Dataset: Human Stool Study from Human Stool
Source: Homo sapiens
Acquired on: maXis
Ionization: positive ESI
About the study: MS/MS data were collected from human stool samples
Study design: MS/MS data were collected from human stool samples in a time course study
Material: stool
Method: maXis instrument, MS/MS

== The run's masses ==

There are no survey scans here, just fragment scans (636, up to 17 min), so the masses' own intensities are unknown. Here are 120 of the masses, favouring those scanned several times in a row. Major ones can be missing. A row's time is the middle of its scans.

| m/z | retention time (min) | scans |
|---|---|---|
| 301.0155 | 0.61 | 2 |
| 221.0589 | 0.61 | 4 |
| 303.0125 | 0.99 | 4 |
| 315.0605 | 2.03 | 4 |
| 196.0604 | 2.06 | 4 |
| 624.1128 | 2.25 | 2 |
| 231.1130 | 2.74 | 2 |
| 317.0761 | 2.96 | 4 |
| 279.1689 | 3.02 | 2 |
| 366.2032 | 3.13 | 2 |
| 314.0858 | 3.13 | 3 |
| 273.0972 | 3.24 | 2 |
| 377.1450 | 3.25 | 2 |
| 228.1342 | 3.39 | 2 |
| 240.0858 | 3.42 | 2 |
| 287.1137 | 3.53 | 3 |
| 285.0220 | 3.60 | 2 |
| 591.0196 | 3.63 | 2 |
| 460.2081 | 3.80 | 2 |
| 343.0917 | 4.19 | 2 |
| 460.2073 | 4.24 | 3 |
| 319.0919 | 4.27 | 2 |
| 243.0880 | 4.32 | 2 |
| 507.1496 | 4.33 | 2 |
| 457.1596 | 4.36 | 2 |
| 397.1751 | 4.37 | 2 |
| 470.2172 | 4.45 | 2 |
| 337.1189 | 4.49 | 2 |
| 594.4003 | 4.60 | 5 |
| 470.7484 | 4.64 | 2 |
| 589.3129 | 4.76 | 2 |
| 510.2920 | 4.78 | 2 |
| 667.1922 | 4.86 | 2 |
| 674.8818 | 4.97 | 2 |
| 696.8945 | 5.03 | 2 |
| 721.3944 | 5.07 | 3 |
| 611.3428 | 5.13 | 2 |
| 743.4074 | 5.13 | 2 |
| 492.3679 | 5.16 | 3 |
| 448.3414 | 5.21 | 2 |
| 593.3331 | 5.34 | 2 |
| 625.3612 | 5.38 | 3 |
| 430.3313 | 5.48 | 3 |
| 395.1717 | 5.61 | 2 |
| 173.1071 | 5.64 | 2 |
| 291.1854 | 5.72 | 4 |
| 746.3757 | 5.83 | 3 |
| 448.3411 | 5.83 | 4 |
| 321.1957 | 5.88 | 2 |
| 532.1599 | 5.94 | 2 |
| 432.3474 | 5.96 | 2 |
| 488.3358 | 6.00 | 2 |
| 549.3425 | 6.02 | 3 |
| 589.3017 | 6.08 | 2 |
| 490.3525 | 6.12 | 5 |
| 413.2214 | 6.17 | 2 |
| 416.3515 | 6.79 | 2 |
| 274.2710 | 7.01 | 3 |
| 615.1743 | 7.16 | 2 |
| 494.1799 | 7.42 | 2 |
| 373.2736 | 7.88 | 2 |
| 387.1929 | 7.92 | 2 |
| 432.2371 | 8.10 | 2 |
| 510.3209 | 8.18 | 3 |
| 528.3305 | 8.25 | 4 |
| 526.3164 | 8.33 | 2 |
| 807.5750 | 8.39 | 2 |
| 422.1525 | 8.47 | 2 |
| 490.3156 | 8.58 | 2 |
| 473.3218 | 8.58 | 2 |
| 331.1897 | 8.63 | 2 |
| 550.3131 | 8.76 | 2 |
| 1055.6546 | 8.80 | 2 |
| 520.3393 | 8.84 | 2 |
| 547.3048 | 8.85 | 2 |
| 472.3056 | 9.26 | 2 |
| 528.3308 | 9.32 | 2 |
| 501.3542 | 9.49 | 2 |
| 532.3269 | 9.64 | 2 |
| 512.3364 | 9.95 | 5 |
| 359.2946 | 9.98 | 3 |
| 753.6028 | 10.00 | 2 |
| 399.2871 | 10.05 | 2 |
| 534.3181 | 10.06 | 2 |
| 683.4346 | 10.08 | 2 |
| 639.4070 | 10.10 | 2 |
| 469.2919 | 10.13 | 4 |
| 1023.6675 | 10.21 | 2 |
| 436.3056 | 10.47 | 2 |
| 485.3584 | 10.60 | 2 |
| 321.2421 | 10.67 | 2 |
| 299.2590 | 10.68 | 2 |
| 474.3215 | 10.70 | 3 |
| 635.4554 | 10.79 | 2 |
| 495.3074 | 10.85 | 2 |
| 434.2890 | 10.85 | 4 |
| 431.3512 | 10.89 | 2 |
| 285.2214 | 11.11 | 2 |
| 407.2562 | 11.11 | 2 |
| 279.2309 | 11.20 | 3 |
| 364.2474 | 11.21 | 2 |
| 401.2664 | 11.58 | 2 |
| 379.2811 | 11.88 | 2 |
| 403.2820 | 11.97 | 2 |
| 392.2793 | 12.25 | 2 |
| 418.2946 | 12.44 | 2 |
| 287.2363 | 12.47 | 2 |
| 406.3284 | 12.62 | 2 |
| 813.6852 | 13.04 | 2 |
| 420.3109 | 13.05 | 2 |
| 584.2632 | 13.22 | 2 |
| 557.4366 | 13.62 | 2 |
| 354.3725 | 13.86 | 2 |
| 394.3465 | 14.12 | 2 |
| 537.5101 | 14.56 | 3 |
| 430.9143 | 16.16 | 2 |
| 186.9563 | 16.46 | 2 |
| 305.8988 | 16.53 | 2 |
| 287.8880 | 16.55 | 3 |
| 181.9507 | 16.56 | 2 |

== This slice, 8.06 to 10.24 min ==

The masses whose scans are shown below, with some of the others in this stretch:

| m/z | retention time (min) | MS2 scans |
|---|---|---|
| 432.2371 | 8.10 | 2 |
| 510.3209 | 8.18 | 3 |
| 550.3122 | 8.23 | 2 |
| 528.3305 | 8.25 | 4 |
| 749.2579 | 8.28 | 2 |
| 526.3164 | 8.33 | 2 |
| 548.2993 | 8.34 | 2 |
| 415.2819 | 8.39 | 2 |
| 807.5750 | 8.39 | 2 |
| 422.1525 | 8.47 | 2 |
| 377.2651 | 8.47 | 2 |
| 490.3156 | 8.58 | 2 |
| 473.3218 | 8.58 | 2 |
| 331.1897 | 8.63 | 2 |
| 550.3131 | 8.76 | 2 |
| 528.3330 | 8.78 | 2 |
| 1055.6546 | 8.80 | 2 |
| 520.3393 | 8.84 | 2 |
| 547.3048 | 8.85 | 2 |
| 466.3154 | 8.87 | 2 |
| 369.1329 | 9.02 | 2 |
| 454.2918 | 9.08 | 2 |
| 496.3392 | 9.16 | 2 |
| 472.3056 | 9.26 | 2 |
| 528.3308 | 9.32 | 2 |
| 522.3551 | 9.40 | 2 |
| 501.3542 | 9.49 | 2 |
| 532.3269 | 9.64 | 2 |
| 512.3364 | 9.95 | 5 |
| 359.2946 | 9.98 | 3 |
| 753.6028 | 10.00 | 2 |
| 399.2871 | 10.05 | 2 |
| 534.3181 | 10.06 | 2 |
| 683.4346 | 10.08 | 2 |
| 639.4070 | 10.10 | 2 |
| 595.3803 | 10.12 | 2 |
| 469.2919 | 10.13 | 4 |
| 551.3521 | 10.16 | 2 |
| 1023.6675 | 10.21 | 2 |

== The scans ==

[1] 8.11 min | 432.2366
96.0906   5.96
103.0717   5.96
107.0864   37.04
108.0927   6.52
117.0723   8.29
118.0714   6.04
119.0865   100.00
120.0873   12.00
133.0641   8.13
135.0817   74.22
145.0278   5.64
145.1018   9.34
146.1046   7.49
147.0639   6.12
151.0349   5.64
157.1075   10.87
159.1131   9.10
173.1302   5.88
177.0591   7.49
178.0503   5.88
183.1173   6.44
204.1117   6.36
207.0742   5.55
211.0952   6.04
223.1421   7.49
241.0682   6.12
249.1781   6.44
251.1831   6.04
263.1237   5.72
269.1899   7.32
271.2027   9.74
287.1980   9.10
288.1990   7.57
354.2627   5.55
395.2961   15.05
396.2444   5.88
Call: Best ion formula, uncertain: C24H34NO6+.
Annotated peaks:
  m/z 107.0864 C8H11+
  m/z 119.0865 C9H11+
  m/z 133.0641 C9H9O+
  m/z 135.0817 C9H11O+
  m/z 145.0278 C9H5O2+
  m/z 145.1018 C11H13+
  m/z 147.0639 C6H11O4+
  m/z 178.0503 C9H8NO3+
  m/z 183.1173 C14H15+
  m/z 211.0952 C11H15O4+
  m/z 241.0682 C11H13O6+ (C13H21N lost)
  m/z 251.1831 C12H27O5+ (C12H7NO lost)
  m/z 269.1899 C19H25O+ (C5H9NO5 lost)
  m/z 271.2027 C19H27O+ (C5H7NO5 lost)
  m/z 287.1980 C19H27O2+ (C5H7NO4 lost)
  m/z 288.1990 C18H26NO2+ (C6H8O4 lost)

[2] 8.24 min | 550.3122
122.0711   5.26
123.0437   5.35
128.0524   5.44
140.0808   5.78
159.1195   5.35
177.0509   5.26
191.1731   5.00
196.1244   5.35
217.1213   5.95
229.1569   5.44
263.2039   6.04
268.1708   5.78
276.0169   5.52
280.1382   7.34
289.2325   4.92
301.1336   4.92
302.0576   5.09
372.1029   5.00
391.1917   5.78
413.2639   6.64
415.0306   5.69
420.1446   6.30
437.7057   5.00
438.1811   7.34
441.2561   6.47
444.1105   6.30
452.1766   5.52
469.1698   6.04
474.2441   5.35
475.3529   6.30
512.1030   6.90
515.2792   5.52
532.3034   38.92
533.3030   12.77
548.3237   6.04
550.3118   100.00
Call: Composition C31H45NNaO6+; not identified further. This ion alone may not settle the call.

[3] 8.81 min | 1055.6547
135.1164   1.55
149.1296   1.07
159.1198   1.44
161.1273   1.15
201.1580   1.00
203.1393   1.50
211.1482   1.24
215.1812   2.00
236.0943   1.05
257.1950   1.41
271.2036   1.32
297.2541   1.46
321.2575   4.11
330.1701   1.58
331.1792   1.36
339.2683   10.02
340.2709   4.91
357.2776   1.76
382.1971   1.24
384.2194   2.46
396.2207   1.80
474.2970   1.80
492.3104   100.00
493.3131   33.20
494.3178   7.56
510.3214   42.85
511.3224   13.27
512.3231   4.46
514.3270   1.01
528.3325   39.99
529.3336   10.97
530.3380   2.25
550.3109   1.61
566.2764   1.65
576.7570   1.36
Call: Composition C62H91N2O12+; not identified further.
Annotated peaks:
  m/z 321.2575 C24H33+
  m/z 492.3104 C31H42NO4+

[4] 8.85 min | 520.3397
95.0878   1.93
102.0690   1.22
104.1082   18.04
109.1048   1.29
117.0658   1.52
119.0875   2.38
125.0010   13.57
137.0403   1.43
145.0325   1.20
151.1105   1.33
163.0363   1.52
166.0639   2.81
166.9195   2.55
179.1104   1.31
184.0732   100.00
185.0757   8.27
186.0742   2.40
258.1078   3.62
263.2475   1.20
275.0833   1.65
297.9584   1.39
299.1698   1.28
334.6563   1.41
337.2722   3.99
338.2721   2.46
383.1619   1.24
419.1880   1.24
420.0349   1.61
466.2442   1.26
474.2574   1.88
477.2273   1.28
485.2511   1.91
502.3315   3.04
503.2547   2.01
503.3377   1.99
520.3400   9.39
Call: Level 3: LPC 18:2 | C26H50NO7P | [M+H]+. Double-bond position and branching are not determined.
Annotated peaks:
  m/z 104.1082 C5H14NO+
  m/z 125.0010 C2H6O4P+
  m/z 184.0732 C5H15NO4P+
  m/z 520.3400 precursor

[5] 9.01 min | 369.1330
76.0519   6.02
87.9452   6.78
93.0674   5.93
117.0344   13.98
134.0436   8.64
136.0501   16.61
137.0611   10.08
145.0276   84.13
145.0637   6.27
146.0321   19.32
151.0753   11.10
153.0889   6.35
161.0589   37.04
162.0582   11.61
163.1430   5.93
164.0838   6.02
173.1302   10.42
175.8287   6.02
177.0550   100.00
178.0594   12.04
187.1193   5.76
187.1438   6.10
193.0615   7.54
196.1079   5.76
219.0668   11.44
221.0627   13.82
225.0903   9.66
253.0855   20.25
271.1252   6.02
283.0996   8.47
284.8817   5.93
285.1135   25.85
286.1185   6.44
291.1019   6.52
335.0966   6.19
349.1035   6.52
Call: Tentative: curcumin (C21H20O6, [M+H]+), COc1cc(C=CC(=O)CC(=O)C=Cc2ccc(O)c(OC)c2)ccc1O, or a close isomer. Could also be COc1cc(C=CC(=O)C=C(O)C=Cc2ccc(O)c(OC)c2)ccc1O. (Diarylheptanoids).
Annotated peaks:
  m/z 117.0344 C8H5O+
  m/z 137.0611 C8H9O2+
  m/z 145.0276 C9H5O2+
  m/z 151.0753 C9H11O2+
  m/z 161.0589 C10H9O2+
  m/z 177.0550 C10H9O3+ (C11H12O3 lost)
  m/z 219.0668 C12H11O4+ (C9H10O2 lost)
  m/z 225.0903 C15H13O2+ (C6H8O4 lost)
  m/z 253.0855 C16H13O3+ (C5H8O3 lost)
  m/z 285.1135 C17H17O4+ (C4H4O2 lost)

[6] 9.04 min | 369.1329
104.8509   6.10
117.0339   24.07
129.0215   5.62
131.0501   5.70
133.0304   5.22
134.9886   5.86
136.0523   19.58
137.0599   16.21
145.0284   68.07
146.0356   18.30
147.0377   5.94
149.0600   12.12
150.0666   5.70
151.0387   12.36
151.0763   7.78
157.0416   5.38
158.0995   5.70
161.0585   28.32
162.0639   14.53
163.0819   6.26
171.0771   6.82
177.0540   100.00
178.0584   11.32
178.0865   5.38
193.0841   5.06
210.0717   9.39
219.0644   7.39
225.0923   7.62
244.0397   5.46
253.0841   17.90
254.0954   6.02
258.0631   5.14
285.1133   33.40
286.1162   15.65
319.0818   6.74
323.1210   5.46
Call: C21H20O6, [M+H]+: curcumin or an isomer (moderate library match). Oc1ccc(C=CC(=O)CC(=O)C=Cc2ccc(O)c(OC)c2)cc1OC Could also be COc1cc(C=CC(=O)C=C(O)C=Cc2ccc(O)c(OC)c2)ccc1O. Compound class: Phenylpropanoids and polyketides > Diarylheptanoids.
Annotated peaks:
  m/z 117.0339 C8H5O+
  m/z 137.0599 C8H9O2+
  m/z 145.0284 C9H5O2+
  m/z 149.0600 C9H9O2+
  m/z 151.0387 C8H7O3+
  m/z 151.0763 C9H11O2+
  m/z 161.0585 C10H9O2+
  m/z 177.0540 C10H9O3+ (C11H12O3 lost)
  m/z 219.0644 C12H11O4+ (C9H10O2 lost)
  m/z 225.0923 C15H13O2+ (C6H8O4 lost)
  m/z 253.0841 C16H13O3+ (C5H8O3 lost)
  m/z 285.1133 C17H17O4+ (C4H4O2 lost)

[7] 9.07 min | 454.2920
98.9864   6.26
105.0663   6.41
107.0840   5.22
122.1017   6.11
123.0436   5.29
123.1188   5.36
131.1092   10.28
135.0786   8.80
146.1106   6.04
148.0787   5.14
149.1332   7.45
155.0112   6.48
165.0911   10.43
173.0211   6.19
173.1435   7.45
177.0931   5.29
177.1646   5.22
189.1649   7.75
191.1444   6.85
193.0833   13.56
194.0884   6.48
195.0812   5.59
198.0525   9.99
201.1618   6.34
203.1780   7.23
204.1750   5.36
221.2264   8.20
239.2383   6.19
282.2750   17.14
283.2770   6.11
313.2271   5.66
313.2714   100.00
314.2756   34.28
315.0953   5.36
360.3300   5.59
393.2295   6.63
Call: lysophosphatidylethanolamine; LPE 16:0; C21H44NO7P; [M+H]+.
Annotated peaks:
  m/z 107.0840 C8H11+
  m/z 123.0436 C7H7O2+
  m/z 135.0786 C9H11O+
  m/z 149.1332 C11H17+
  m/z 165.0911 C10H13O2+
  m/z 173.0211 C3H10O6P+
  m/z 177.0931 C11H13O2+
  m/z 177.1646 C13H21+
  m/z 189.1649 C14H21+
  m/z 191.1444 C13H19O+
  m/z 195.0812 C14H11O+
  m/z 198.0525 C5H13NO5P+
  m/z 201.1618 C15H21+
  m/z 203.1780 C15H23+
  m/z 204.1750 C14H22N+
  m/z 221.2264 C16H29+
  m/z 239.2383 C16H31O+
  m/z 313.2714 C19H37O3+ (C2H8NO4P lost)

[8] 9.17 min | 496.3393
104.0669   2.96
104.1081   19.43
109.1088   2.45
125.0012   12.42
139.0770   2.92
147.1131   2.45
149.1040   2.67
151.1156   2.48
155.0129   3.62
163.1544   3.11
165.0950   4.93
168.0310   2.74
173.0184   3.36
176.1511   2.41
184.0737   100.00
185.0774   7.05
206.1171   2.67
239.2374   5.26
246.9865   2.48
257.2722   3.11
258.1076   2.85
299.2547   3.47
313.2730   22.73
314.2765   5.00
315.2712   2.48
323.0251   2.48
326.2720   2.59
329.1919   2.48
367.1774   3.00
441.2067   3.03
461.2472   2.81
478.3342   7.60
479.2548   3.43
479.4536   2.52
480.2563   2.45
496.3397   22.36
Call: Level 3: LPC 16:0 | C24H50NO7P | [M+H]+. Branching and the place of the chain on the backbone are not determined.
Annotated peaks:
  m/z 104.1081 C5H14NO+
  m/z 125.0012 C2H6O4P+
  m/z 239.2374 C16H31O+
  m/z 313.2730 C19H37O3+ (C5H14NO4P lost)
  m/z 478.3342 C24H49NO6P+ (H2O lost)
  m/z 496.3397 precursor

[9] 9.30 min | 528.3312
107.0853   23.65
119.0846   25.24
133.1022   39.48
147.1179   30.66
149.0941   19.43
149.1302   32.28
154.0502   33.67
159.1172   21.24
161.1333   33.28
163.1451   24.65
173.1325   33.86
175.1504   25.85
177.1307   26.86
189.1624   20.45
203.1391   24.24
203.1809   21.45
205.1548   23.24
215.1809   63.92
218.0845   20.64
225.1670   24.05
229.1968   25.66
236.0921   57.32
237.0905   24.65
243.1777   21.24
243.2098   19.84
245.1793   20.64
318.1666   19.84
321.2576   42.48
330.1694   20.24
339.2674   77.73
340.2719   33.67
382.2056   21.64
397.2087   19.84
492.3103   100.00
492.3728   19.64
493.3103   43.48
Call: Likely formula C31H45NO6 ([M+H]+, ion C31H46NO6+). Likely class: Steroids and steroid derivatives.
Annotated peaks:
  m/z 107.0853 C8H11+
  m/z 119.0846 C9H11+
  m/z 133.1022 C10H13+
  m/z 147.1179 C11H15+
  m/z 154.0502 C7H8NO3+
  m/z 159.1172 C12H15+
  m/z 161.1333 C12H17+
  m/z 173.1325 C13H17+
  m/z 189.1624 C14H21+
  m/z 203.1809 C15H23+
  m/z 215.1809 C16H23+
  m/z 229.1968 C17H25+
  m/z 236.0921 C12H14NO4+
  m/z 237.0905 C16H13O2+
  m/z 243.2098 C18H27+
  m/z 318.1666 C18H24NO4+
  m/z 321.2576 C24H33+
  m/z 330.1694 C19H24NO4+ (C12H22O2 lost)
  m/z 339.2674 C24H35O+ (C7H11NO5 lost)
  m/z 382.2056 C23H28NO4+ (C8H18O2 lost)
  m/z 492.3103 C31H42NO4+ (2 H2O lost)
Candidates for C31H45NO6 [M+H]+, with the chance of each:
  CC(CCC(=O)Nc1ccc(O)c(C(=O)O)c1)C1CCC2C3CCC4CC(O)CCC4(C)C3CC(O)C12C (in silico), p=0.18
  CC(CCC(=O)Nc1ccc(O)c(C(=O)O)c1)C1CCC2C3C(O)CC4CC(O)CCC4(C)C3CCC12C, p=0.06
  not listed, p=0.76

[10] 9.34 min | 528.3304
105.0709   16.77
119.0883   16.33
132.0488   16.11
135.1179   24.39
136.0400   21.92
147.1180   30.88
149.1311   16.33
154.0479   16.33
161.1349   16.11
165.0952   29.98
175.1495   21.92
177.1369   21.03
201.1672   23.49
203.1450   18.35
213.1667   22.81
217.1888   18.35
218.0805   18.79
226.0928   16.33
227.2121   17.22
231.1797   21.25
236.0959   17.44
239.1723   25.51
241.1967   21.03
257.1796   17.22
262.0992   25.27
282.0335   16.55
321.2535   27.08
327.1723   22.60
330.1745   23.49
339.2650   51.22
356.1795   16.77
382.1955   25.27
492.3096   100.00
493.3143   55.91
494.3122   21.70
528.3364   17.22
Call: Likely formula C31H45NO6 ([M+H]+, ion C31H46NO6+). Likely class: Steroids and steroid derivatives. This scan alone may not settle the call.
Annotated peaks:
  m/z 105.0709 C8H9+
  m/z 135.1179 C10H15+
  m/z 136.0400 C7H6NO2+
  m/z 147.1180 C11H15+
  m/z 149.1311 C11H17+
  m/z 175.1495 C13H19+
  m/z 203.1450 C14H19O+
  m/z 218.0805 C12H12NO3+
  m/z 241.1967 C18H25+
  m/z 339.2650 C24H35O+ (C7H11NO5 lost)
  m/z 492.3096 C31H42NO4+ (2 H2O lost)
  m/z 528.3364 precursor
Candidates for C31H45NO6 [M+H]+, with the chance of each:
  CC(CCC(=O)Nc1ccc(O)c(C(=O)O)c1)C1CCC2C3CCC4CC(O)CCC4(C)C3CC(O)C12C (in silico), p=0.16
  CC(CCC(=O)Nc1ccc(O)c(C(=O)O)c1)C1CCC2C3C(O)CC4CC(O)CCC4(C)C3CCC12C, p=0.05
  not listed, p=0.79

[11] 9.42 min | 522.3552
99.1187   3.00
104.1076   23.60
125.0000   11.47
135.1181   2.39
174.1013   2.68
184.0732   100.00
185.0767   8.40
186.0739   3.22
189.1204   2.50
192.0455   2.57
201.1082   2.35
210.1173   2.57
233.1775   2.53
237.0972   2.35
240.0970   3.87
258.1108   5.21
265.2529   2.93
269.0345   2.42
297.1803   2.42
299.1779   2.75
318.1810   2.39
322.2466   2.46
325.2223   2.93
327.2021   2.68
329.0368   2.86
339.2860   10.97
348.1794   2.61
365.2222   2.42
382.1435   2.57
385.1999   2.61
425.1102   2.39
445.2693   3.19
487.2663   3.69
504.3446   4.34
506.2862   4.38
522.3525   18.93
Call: Fragments are those of a lysophosphatidylcholine. Mass fits LPC 18:1, C26H52NO7P, as [M+H]+. The chain is known only by its carbons and double bonds.
Annotated peaks:
  m/z 104.1076 C5H14NO+
  m/z 125.0000 C2H6O4P+
  m/z 184.0732 C5H15NO4P+
  m/z 339.2860 C21H39O3+ (C5H14NO4P lost)
  m/z 504.3446 C26H51NO6P+ (H2O lost)
  m/z 522.3525 precursor

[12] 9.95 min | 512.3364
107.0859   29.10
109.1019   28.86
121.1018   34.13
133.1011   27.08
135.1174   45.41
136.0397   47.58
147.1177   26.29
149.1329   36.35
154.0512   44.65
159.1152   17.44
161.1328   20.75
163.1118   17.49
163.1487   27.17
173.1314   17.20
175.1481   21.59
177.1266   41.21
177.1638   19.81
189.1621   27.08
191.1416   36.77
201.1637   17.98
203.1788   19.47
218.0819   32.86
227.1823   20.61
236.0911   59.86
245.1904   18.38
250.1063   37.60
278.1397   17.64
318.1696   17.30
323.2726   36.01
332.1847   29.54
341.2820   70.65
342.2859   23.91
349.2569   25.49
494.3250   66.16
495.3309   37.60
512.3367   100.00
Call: Likely formula C31H45NO5 ([M+H]+, ion C31H46NO5+). Likely class: Steroids and steroid derivatives.
Annotated peaks:
  m/z 107.0859 C8H11+
  m/z 109.1019 C8H13+
  m/z 121.1018 C9H13+
  m/z 133.1011 C10H13+
  m/z 135.1174 C10H15+
  m/z 136.0397 C7H6NO2+
  m/z 147.1177 C11H15+
  m/z 149.1329 C11H17+
  m/z 154.0512 C7H8NO3+
  m/z 159.1152 C12H15+
  m/z 161.1328 C12H17+
  m/z 163.1118 C11H15O+
  m/z 163.1487 C12H19+
  m/z 173.1314 C13H17+
  m/z 175.1481 C13H19+
  m/z 177.1266 C12H17O+
  m/z 177.1638 C13H21+
  m/z 189.1621 C14H21+
  m/z 191.1416 C13H19O+
  m/z 201.1637 C15H21+
  m/z 203.1788 C15H23+
  m/z 218.0819 C12H12NO3+
  m/z 236.0911 C12H14NO4+
  m/z 245.1904 C17H25O+
  m/z 250.1063 C13H16NO4+
  m/z 278.1397 C15H20NO4+
  m/z 318.1696 C18H24NO4+ (C13H22O lost)
  m/z 323.2726 C24H35+ (C7H11NO5 lost)
  m/z 332.1847 C19H26NO4+ (C12H20O lost)
  m/z 341.2820 C24H37O+ (C7H9NO4 lost)
  m/z 494.3250 C31H44NO4+ (H2O lost)
  m/z 512.3367 precursor
Candidates for C31H45NO5 [M+H]+, with the chance of each:
  CC(CCC(=O)Nc1ccc(O)c(C(=O)O)c1)C1CCC2C3CCC4CC(O)CCC4(C)C3CCC12C (in silico), p=0.20
  CC(CCC(=O)Nc1ccc(O)c(C(=O)O)c1)C1CCC2C3C(O)CC4CCCCC4(C)C3CCC12C, p=0.05
  not listed, p=0.75

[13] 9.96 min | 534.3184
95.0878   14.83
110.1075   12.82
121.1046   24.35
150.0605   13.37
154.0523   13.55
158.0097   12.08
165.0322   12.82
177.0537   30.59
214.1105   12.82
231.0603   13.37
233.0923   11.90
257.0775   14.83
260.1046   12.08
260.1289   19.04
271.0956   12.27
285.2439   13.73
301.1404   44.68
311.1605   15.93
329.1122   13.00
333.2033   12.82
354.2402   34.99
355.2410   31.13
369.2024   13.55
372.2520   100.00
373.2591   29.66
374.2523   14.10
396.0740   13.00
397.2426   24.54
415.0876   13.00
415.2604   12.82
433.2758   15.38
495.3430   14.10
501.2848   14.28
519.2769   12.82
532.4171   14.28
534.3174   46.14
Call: Likely formula C31H45NO5 ([M+Na]+, ion C31H45NNaO5+). Likely class: Steroids and steroid derivatives. This ion alone may not settle the call.
Annotated peaks:
  m/z 158.0097 C5H4NO5+
  m/z 231.0603 C11H12NaO4+
  m/z 233.0923 C15H14NaO+
  m/z 257.0775 C13H14NaO4+
  m/z 260.1289 C15H18NO3+
  m/z 285.2439 C17H33O3+
  m/z 374.2523 C26H32NO+
  m/z 534.3174 precursor

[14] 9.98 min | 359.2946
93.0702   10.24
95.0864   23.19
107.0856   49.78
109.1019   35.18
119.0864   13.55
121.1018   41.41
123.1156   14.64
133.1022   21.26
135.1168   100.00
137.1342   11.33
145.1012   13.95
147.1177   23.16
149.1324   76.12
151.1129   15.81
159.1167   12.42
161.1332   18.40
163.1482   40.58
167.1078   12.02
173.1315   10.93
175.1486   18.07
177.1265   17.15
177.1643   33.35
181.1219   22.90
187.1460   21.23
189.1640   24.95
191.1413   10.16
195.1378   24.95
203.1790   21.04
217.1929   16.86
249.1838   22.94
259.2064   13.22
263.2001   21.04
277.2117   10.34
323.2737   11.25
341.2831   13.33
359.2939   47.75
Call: Composition C24H39O2+; not identified further. Likely class: Steroids and steroid derivatives.
Annotated peaks:
  m/z 93.0702 C7H9+
  m/z 95.0864 C7H11+
  m/z 107.0856 C8H11+
  m/z 109.1019 C8H13+
  m/z 119.0864 C9H11+
  m/z 121.1018 C9H13+
  m/z 123.1156 C9H15+
  m/z 133.1022 C10H13+
  m/z 135.1168 C10H15+
  m/z 137.1342 C10H17+
  m/z 145.1012 C11H13+
  m/z 147.1177 C11H15+
  m/z 149.1324 C11H17+
  m/z 151.1129 C10H15O+
  m/z 159.1167 C12H15+
  m/z 161.1332 C12H17+ (C12H22O2 lost)
  m/z 163.1482 C12H19+ (C12H20O2 lost)
  m/z 167.1078 C10H15O2+ (C14H24 lost)
  m/z 173.1315 C13H17+ (C11H22O2 lost)
  m/z 175.1486 C13H19+ (C11H20O2 lost)
  m/z 177.1265 C12H17O+ (C12H22O lost)
  m/z 177.1643 C13H21+ (C11H18O2 lost)
  m/z 181.1219 C11H17O2+ (C13H22 lost)
  m/z 187.1460 C14H19+ (C10H20O2 lost)
  m/z 189.1640 C14H21+ (C10H18O2 lost)
  m/z 191.1413 C13H19O+ (C11H20O lost)
  m/z 195.1378 C12H19O2+ (C12H20 lost)
  m/z 203.1790 C15H23+ (C9H16O2 lost)
  m/z 217.1929 C16H25+ (C8H14O2 lost)
  m/z 249.1838 C16H25O2+ (C8H14 lost)
  m/z 259.2064 C18H27O+ (C6H12O lost)
  m/z 263.2001 C17H27O2+ (C7H12 lost)
  m/z 323.2737 C24H35+ (2 H2O lost)
  m/z 341.2831 C24H37O+ (H2O lost)
  m/z 359.2939 precursor

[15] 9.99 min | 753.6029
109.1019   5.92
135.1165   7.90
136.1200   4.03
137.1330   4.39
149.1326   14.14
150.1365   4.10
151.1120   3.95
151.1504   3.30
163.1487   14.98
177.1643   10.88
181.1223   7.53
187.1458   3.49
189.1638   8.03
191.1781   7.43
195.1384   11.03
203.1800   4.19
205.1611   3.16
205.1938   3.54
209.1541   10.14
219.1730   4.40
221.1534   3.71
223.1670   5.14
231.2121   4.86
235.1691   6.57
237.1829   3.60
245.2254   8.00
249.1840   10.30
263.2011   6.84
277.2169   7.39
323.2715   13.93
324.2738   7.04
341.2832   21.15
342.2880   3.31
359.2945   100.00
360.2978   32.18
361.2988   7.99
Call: Composition C48H81O6+; not identified further. Likely class: Steroids and steroid derivatives.
Annotated peaks:
  m/z 109.1019 C8H13+
  m/z 135.1165 C10H15+
  m/z 137.1330 C10H17+
  m/z 149.1326 C11H17+
  m/z 163.1487 C12H19+
  m/z 177.1643 C13H21+
  m/z 181.1223 C11H17O2+
  m/z 189.1638 C14H21+
  m/z 191.1781 C14H23+
  m/z 195.1384 C12H19O2+
  m/z 203.1800 C15H23+
  m/z 209.1541 C13H21O2+
  m/z 219.1730 C15H23O+
  m/z 223.1670 C14H23O2+
  m/z 231.2121 C17H27+
  m/z 235.1691 C15H23O2+
  m/z 245.2254 C18H29+
  m/z 249.1840 C16H25O2+
  m/z 263.2011 C17H27O2+
  m/z 277.2169 C18H29O2+
  m/z 323.2715 C24H35+
  m/z 341.2832 C24H37O+
  m/z 359.2945 C24H39O2+

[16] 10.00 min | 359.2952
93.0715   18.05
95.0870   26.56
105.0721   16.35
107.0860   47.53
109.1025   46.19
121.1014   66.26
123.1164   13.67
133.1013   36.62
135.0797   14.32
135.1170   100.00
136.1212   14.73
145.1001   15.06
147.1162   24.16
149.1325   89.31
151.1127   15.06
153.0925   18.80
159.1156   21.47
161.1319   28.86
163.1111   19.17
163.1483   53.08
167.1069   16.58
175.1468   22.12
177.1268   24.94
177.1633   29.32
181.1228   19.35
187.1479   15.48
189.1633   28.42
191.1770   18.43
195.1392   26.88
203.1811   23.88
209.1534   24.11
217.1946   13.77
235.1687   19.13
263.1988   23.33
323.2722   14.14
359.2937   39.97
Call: Composition C24H39O2+; not identified further. Likely class: Steroids and steroid derivatives.
Annotated peaks:
  m/z 93.0715 C7H9+
  m/z 95.0870 C7H11+
  m/z 107.0860 C8H11+
  m/z 109.1025 C8H13+
  m/z 121.1014 C9H13+
  m/z 123.1164 C9H15+
  m/z 133.1013 C10H13+
  m/z 135.0797 C9H11O+
  m/z 135.1170 C10H15+
  m/z 145.1001 C11H13+
  m/z 147.1162 C11H15+
  m/z 149.1325 C11H17+
  m/z 151.1127 C10H15O+
  m/z 153.0925 C9H13O2+
  m/z 159.1156 C12H15+
  m/z 161.1319 C12H17+ (C12H22O2 lost)
  m/z 163.1111 C11H15O+ (C13H24O lost)
  m/z 163.1483 C12H19+ (C12H20O2 lost)
  m/z 167.1069 C10H15O2+ (C14H24 lost)
  m/z 175.1468 C13H19+ (C11H20O2 lost)
  m/z 177.1268 C12H17O+ (C12H22O lost)
  m/z 177.1633 C13H21+ (C11H18O2 lost)
  m/z 181.1228 C11H17O2+ (C13H22 lost)
  m/z 187.1479 C14H19+ (C10H20O2 lost)
  m/z 189.1633 C14H21+ (C10H18O2 lost)
  m/z 195.1392 C12H19O2+ (C12H20 lost)
  m/z 203.1811 C15H23+ (C9H16O2 lost)
  m/z 209.1534 C13H21O2+ (C11H18 lost)
  m/z 217.1946 C16H25+ (C8H14O2 lost)
  m/z 235.1687 C15H23O2+ (C9H16 lost)
  m/z 263.1988 C17H27O2+ (C7H12 lost)
  m/z 323.2722 C24H35+ (2 H2O lost)
  m/z 359.2937 precursor

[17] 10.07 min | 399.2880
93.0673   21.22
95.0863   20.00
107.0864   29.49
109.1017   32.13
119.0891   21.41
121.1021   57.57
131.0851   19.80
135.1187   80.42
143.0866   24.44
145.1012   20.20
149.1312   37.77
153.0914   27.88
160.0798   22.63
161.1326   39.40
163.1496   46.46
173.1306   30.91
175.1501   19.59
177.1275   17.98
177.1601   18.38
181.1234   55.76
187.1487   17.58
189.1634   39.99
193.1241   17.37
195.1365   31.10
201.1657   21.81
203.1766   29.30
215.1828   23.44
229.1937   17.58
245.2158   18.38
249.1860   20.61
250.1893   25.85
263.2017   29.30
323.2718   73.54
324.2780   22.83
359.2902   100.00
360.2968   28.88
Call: Tentative: Lithocholic acid (C24H40O3, [M+Na]+), CC(CCC(=O)O)C1CCC2C3CCC4CC(O)CCC4(C)C3CCC12C, or a close isomer. Compound class: Steroids and steroid derivatives.
Annotated peaks:
  m/z 95.0863 C7H11+
  m/z 107.0864 C8H11+
  m/z 109.1017 C8H13+
  m/z 121.1021 C9H13+
  m/z 135.1187 C10H15+
  m/z 145.1012 C11H13+
  m/z 161.1326 C12H17+
  m/z 163.1496 C12H19+
  m/z 175.1501 C13H19+
  m/z 177.1275 C12H17O+
  m/z 181.1234 C11H17O2+
  m/z 187.1487 C14H19+
  m/z 201.1657 C15H21+ (C9H19NaO3 lost)
  m/z 249.1860 C16H25O2+ (C8H15NaO lost)
  m/z 263.2017 C17H27O2+ (C7H13NaO lost)

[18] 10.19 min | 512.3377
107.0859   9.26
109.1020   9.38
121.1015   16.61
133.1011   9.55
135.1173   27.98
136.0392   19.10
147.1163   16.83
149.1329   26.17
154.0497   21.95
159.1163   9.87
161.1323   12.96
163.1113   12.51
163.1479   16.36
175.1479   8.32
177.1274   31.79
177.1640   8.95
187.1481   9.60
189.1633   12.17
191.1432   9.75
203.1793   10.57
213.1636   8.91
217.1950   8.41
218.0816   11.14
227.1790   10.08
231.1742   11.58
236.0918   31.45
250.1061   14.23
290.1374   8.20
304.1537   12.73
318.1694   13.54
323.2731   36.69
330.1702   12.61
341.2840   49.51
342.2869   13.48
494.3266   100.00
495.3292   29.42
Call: Composition C31H46NO5+; not identified further. Likely class: Steroids and steroid derivatives.
Annotated peaks:
  m/z 107.0859 C8H11+
  m/z 109.1020 C8H13+
  m/z 121.1015 C9H13+
  m/z 133.1011 C10H13+
  m/z 135.1173 C10H15+
  m/z 136.0392 C7H6NO2+
  m/z 147.1163 C11H15+
  m/z 149.1329 C11H17+
  m/z 154.0497 C7H8NO3+
  m/z 159.1163 C12H15+
  m/z 161.1323 C12H17+
  m/z 163.1113 C11H15O+
  m/z 163.1479 C12H19+
  m/z 175.1479 C13H19+
  m/z 177.1274 C12H17O+
  m/z 177.1640 C13H21+
  m/z 187.1481 C14H19+
  m/z 189.1633 C14H21+
  m/z 191.1432 C13H19O+
  m/z 203.1793 C15H23+
  m/z 213.1636 C16H21+
  m/z 217.1950 C16H25+
  m/z 218.0816 C12H12NO3+
  m/z 227.1790 C17H23+
  m/z 231.1742 C16H23O+
  m/z 236.0918 C12H14NO4+
  m/z 250.1061 C13H16NO4+
  m/z 290.1374 C16H20NO4+
  m/z 304.1537 C17H22NO4+
  m/z 318.1694 C18H24NO4+ (C13H22O lost)
  m/z 323.2731 C24H35+ (C7H11NO5 lost)
  m/z 330.1702 C19H24NO4+ (C12H22O lost)
  m/z 341.2840 C24H37O+ (C7H9NO4 lost)
  m/z 494.3266 C31H44NO4+ (H2O lost)

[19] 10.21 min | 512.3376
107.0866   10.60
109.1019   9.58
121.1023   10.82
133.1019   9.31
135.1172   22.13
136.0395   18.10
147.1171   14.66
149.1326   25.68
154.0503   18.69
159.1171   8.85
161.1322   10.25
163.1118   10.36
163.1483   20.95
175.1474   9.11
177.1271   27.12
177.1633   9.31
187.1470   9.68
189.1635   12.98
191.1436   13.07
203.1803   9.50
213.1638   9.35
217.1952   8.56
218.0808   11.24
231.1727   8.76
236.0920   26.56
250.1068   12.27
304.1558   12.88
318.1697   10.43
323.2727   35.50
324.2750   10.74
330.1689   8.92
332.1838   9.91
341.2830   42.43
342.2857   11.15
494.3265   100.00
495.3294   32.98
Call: Composition C31H46NO5+; not identified further. Likely class: Steroids and steroid derivatives.
Annotated peaks:
  m/z 107.0866 C8H11+
  m/z 109.1019 C8H13+
  m/z 121.1023 C9H13+
  m/z 133.1019 C10H13+
  m/z 135.1172 C10H15+
  m/z 136.0395 C7H6NO2+
  m/z 147.1171 C11H15+
  m/z 149.1326 C11H17+
  m/z 154.0503 C7H8NO3+
  m/z 159.1171 C12H15+
  m/z 161.1322 C12H17+
  m/z 163.1118 C11H15O+
  m/z 163.1483 C12H19+
  m/z 175.1474 C13H19+
  m/z 177.1271 C12H17O+
  m/z 177.1633 C13H21+
  m/z 187.1470 C14H19+
  m/z 189.1635 C14H21+
  m/z 191.1436 C13H19O+
  m/z 203.1803 C15H23+
  m/z 213.1638 C16H21+
  m/z 217.1952 C16H25+
  m/z 218.0808 C12H12NO3+
  m/z 231.1727 C16H23O+
  m/z 236.0920 C12H14NO4+
  m/z 250.1068 C13H16NO4+
  m/z 304.1558 C17H22NO4+
  m/z 318.1697 C18H24NO4+ (C13H22O lost)
  m/z 323.2727 C24H35+ (C7H11NO5 lost)
  m/z 330.1689 C19H24NO4+ (C12H22O lost)
  m/z 332.1838 C19H26NO4+ (C12H20O lost)
  m/z 341.2830 C24H37O+ (C7H9NO4 lost)
  m/z 494.3265 C31H44NO4+ (H2O lost)

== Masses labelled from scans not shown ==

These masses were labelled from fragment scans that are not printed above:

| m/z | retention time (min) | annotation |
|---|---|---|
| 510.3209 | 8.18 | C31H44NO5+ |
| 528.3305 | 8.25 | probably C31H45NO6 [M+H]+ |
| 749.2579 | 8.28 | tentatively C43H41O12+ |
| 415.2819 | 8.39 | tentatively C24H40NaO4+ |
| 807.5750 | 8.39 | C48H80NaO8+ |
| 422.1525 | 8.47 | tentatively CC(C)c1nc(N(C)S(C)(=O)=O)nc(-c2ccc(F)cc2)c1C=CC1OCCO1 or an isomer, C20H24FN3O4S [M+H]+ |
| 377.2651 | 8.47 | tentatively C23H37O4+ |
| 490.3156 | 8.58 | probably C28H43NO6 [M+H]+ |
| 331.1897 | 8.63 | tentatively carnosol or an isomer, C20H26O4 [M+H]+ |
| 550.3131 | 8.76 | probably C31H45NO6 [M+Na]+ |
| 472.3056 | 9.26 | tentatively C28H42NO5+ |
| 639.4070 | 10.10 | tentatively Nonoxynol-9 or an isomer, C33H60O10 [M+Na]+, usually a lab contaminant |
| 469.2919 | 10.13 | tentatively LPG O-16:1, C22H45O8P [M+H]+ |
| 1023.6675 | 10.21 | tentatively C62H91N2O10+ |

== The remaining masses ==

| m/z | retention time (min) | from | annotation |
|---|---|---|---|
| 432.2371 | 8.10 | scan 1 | tentatively C24H34NO6+ |
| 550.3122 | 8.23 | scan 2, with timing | probably [M+Na]+ of the molecule that gives 528.3305 (C31H45NO6) |
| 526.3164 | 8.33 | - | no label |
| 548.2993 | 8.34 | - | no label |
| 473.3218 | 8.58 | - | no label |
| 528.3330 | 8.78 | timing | probably [M+H]+ of the molecule that gives 550.3131 (C31H45NO6) |
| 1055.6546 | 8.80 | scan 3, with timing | probably [2M+H]+ of the molecule that gives 550.3131 (C31H45NO6) |
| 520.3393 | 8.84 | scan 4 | LPC 18:2, C26H50NO7P [M+H]+ |
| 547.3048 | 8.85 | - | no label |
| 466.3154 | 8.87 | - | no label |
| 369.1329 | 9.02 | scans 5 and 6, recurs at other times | tentatively curcumin or an isomer, C21H20O6 [M+H]+ (perhaps background, or a peak's tail) |
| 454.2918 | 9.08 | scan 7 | LPE 16:0, C21H44NO7P [M+H]+ |
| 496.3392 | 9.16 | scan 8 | LPC 16:0, C24H50NO7P [M+H]+ |
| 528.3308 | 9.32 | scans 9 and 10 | probably C31H45NO6 [M+H]+ |
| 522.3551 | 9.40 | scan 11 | LPC 18:1, C26H52NO7P [M+H]+ |
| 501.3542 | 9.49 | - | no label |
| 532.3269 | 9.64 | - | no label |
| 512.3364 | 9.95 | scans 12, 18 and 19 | probably C31H45NO5 [M+H]+ |
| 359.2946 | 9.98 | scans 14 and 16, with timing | probably [M+H-H2O]+ of the molecule that gives 399.2871 (tentatively Lithocholic acid or an isomer) |
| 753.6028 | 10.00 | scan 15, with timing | probably [2M+H]+ of the molecule that gives 399.2871 (tentatively Lithocholic acid or an isomer) |
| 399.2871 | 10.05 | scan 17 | tentatively Lithocholic acid or an isomer, C24H40O3 [M+Na]+ |
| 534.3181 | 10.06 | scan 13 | probably C31H45NO5 [M+Na]+ |
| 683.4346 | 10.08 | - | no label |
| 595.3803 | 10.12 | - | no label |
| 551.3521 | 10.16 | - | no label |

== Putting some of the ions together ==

- At 8.25 min, 2 masses probably come from one molecule, C31H45NO6: 528.3305 [M+H]+ and 550.3122 [M+Na]+.
- At 8.76 min, 3 masses probably come from one molecule, C31H45NO6: 550.3131 [M+Na]+, 528.3330 [M+H]+ and 1055.6546 [2M+H]+.
- At 10.05 min, 3 masses probably come from one molecule, tentatively Lithocholic acid or an isomer (C24H40O3): 399.2871 [M+Na]+, 359.2946 [M+H-H2O]+ and 753.6028 [2M+H]+.